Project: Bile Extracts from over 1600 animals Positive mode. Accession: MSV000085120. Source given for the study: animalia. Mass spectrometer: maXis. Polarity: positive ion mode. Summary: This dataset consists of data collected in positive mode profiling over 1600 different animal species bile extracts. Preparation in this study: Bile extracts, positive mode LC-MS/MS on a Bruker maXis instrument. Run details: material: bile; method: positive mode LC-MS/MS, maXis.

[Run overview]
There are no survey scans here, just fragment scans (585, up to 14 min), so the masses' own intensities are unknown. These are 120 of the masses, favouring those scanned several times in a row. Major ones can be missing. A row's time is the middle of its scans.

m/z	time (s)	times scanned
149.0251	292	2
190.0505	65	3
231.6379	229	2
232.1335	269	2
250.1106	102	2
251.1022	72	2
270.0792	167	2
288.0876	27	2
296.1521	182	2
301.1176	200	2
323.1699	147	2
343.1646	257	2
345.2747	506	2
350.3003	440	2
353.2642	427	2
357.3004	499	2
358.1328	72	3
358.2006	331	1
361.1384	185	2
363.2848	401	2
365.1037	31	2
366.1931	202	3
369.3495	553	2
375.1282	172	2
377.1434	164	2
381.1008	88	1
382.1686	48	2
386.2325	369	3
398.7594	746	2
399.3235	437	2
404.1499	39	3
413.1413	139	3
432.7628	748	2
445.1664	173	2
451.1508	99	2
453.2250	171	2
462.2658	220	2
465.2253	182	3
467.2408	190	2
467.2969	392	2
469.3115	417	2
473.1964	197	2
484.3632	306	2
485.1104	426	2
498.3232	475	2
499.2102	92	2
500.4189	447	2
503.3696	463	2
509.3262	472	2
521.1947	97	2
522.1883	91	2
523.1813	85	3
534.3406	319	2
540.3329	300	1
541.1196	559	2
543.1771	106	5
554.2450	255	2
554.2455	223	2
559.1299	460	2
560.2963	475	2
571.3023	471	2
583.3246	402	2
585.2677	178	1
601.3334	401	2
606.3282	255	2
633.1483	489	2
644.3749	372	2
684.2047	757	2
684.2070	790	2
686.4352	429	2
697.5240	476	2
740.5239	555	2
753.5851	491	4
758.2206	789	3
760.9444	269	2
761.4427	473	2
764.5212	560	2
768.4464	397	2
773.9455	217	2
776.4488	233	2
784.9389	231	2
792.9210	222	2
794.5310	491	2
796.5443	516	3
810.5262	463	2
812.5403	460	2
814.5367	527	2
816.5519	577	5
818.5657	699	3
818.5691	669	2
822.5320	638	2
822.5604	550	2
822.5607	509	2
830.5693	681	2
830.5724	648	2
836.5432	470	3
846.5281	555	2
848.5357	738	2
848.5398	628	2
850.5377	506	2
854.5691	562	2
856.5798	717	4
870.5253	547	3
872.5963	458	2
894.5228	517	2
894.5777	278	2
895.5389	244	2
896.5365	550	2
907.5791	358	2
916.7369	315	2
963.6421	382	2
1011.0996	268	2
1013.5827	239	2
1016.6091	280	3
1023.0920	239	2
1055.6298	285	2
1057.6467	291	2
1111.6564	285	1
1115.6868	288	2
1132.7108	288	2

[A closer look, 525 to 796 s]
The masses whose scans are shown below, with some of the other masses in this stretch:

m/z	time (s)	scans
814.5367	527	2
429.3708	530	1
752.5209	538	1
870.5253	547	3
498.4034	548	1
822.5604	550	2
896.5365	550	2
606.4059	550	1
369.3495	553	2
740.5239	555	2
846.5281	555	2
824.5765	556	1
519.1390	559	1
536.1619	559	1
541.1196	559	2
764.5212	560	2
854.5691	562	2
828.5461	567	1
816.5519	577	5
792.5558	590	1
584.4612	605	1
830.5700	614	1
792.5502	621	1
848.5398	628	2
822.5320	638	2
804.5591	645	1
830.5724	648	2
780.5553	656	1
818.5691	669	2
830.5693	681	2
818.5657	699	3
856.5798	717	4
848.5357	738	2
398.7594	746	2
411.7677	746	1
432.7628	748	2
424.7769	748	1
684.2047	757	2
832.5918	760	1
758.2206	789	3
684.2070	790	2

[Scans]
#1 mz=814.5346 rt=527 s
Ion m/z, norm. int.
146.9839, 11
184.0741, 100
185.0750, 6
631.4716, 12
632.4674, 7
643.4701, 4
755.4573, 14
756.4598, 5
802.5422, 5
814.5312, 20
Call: Composition C45H78NNaO8P+; not identified further. A better scan would help confirm this. Confidence 0.95.
Assigned peaks: 146.9839: C4H4O4P+; 755.4573: C42H69NaO8P+ loss of C3H9N; 814.5312: precursor

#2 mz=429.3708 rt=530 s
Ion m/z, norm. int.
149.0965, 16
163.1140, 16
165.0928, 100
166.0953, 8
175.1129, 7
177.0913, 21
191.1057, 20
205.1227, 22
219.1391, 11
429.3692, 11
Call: Composition C29H49O2+; not identified further. A better scan would help confirm this. Some main peaks are unassigned, so the spectrum may be mixed.

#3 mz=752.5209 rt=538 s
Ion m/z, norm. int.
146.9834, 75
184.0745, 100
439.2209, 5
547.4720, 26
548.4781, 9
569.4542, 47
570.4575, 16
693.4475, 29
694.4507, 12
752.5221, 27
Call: A weak lead: PC 34:5, C42H74NO8P, [M+H]+. Confidence 0.50.
Assigned peaks: 146.9834: C4H4O4P+; 439.2209: C23H36O6P+; 547.4720: C35H63O4+; 693.4475: C39H66O8P+ loss of C3H9N; 752.5221: precursor

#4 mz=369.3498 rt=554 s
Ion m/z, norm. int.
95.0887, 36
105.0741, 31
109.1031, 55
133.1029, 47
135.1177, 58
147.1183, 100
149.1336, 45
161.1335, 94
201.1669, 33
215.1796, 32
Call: Composition C27H45+; not identified further. A better scan would help confirm this. Some main peaks are unassigned, so the spectrum may be mixed.

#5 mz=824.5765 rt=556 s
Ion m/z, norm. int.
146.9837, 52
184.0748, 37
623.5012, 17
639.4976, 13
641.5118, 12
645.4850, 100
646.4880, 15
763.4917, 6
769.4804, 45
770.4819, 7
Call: Likely formula C46H82NO9P ([M+H]+, ion C46H83NO9P+). Confidence 0.81. Likely class: Glycerophospholipids. A better scan would help confirm this.
Assigned peaks: 146.9837: C4H4O4P+

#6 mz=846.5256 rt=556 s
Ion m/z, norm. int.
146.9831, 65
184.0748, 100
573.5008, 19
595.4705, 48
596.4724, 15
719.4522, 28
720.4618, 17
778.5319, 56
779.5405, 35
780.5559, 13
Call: Best ion formula, uncertain: C45H78NNaO10P+. Another ion of the same compound would help confirm this. Confidence 0.65.
Assigned peaks: 146.9831: C4H4O4P+; 779.5405: C44H78NO8P+•

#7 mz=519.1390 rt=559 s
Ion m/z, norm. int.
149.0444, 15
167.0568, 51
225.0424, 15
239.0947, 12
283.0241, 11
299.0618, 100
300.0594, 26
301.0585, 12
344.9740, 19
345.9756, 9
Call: Likely siloxane background ion. Confidence 0.95.

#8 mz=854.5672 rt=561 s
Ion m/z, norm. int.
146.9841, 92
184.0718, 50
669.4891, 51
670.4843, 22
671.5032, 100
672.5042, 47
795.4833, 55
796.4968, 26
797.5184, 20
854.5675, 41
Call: Likely formula C48H82NO8P ([M+Na]+, ion C48H82NNaO8P+). Confidence 0.88.
Assigned peaks: 146.9841: C4H4O4P+; 669.4891: C45H65O4+; 796.4968: C45H74NaO8P+•; 854.5675: precursor

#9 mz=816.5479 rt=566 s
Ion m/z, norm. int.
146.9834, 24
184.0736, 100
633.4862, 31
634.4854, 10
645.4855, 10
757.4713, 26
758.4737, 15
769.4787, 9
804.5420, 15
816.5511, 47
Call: Likely formula C47H78NO8P ([M+H]+, ion C47H79NO8P+). Confidence 0.71.
Assigned peaks: 146.9834: C4H4O4P+; 758.4737: C43H69NO8P+ loss of C4H10; 816.5511: precursor

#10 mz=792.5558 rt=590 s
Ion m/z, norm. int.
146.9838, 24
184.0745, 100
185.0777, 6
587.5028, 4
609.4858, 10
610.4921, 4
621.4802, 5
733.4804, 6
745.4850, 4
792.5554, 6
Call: Best ion formula, uncertain: C45H79NO8P+.
Assigned peaks: 146.9838: C4H4O4P+; 587.5028: C38H67O4+; 621.4802: C34H70O7P+; 733.4804: C42H70O8P+ loss of C3H9N; 792.5554: precursor

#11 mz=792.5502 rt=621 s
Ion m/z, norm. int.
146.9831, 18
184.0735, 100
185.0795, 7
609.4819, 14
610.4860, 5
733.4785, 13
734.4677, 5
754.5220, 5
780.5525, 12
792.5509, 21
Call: Best ion formula, uncertain: C45H79NO8P+. A better scan would help confirm this. Confidence 0.67.
Assigned peaks: 146.9831: C4H4O4P+; 733.4785: C42H70O8P+ loss of C3H9N; 792.5509: precursor

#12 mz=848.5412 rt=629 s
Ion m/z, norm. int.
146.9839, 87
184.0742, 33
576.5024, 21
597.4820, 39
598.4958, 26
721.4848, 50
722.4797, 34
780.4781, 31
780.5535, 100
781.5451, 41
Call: Best ion formula, uncertain: C45H80NNaO10P+. Another ion of the same compound would help confirm this. Confidence 0.58.
Assigned peaks: 146.9839: C4H4O4P+; 780.4781: C40H72NNaO10P+ loss of C5H8

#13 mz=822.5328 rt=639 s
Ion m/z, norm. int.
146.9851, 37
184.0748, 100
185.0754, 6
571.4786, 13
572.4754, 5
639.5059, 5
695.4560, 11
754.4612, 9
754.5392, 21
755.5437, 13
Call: Likely formula C45H76NO10P ([M+H]+, ion C45H77NO10P+). Confidence 0.93. Likely class: Glycerophospholipids.
Assigned peaks: 572.4754: C33H67NO4P+; 754.4612: C40H69NO10P+ loss of C5H8

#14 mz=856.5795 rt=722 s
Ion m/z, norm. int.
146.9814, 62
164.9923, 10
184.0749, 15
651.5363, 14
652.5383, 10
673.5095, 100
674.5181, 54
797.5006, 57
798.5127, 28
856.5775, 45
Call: Likely formula C48H84NO8P ([M+Na]+, ion C48H84NNaO8P+). Confidence 0.86. Likely class: Glycerophospholipids.
Assigned peaks: 146.9814: C2H5NaO4P+; 164.9923: C2H7NaO5P+; 798.5127: C45H76NaO8P+•; 856.5775: precursor

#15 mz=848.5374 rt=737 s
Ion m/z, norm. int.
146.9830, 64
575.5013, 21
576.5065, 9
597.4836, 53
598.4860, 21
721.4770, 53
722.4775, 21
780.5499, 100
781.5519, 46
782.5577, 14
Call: Best ion formula, uncertain: C45H80NNaO10P+. Another ion of the same compound would help confirm this. Confidence 0.56.
Assigned peaks: 146.9830: C4H4O4P+

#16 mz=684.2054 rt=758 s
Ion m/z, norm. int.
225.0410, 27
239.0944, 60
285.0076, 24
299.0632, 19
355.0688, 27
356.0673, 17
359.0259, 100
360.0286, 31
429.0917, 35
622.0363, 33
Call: Likely siloxane background ion. A better scan would help confirm this. Confidence 0.91.

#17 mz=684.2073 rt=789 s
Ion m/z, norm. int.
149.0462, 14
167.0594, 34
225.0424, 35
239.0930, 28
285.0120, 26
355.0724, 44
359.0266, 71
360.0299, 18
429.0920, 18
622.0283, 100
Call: Likely siloxane background ion. Confidence 0.95.

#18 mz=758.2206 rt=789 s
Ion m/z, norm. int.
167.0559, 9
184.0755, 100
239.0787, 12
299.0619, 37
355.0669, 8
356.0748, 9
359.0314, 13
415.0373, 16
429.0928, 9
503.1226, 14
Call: Likely siloxane background ion. A better scan would help confirm this. Confidence 0.93.

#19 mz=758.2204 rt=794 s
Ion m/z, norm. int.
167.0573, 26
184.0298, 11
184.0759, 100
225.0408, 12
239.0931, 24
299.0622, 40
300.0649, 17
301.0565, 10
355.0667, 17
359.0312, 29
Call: Likely siloxane background ion. Confidence 0.95.

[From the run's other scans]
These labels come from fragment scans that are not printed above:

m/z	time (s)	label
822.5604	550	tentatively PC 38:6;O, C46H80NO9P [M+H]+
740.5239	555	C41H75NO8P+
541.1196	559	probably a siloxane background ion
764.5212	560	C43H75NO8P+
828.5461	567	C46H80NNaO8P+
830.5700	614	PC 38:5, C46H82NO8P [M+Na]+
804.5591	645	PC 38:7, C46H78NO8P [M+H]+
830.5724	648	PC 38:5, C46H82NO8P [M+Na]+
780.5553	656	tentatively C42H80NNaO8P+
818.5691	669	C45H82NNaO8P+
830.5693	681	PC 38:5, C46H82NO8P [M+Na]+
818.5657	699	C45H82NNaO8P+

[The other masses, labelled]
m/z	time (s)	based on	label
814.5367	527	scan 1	probably C45H78NNaO8P+
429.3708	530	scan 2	probably C29H49O2+ (the spectrum may be mixed)
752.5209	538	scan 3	tentatively PC 34:5, C42H74NO8P [M+H]+
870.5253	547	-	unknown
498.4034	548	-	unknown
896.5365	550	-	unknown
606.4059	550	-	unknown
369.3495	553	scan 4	probably C27H45+ (the spectrum may be mixed)
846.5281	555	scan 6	tentatively C45H78NNaO10P+
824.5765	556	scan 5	probably C46H82NO9P [M+H]+
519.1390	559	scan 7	probably a siloxane background ion
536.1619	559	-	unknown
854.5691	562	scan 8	probably C48H82NO8P [M+Na]+
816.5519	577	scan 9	probably C47H78NO8P [M+H]+
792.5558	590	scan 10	tentatively C45H79NO8P+
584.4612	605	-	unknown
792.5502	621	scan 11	tentatively C45H79NO8P+
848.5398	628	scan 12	tentatively C45H80NNaO10P+
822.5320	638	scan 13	probably C45H76NO10P [M+H]+
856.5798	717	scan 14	probably C48H84NO8P [M+Na]+
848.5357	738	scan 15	tentatively C45H80NNaO10P+
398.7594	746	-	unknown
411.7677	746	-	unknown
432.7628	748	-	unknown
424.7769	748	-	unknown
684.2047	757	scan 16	probably a siloxane background ion
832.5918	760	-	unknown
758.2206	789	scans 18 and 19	probably a siloxane background ion
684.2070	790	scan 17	probably a siloxane background ion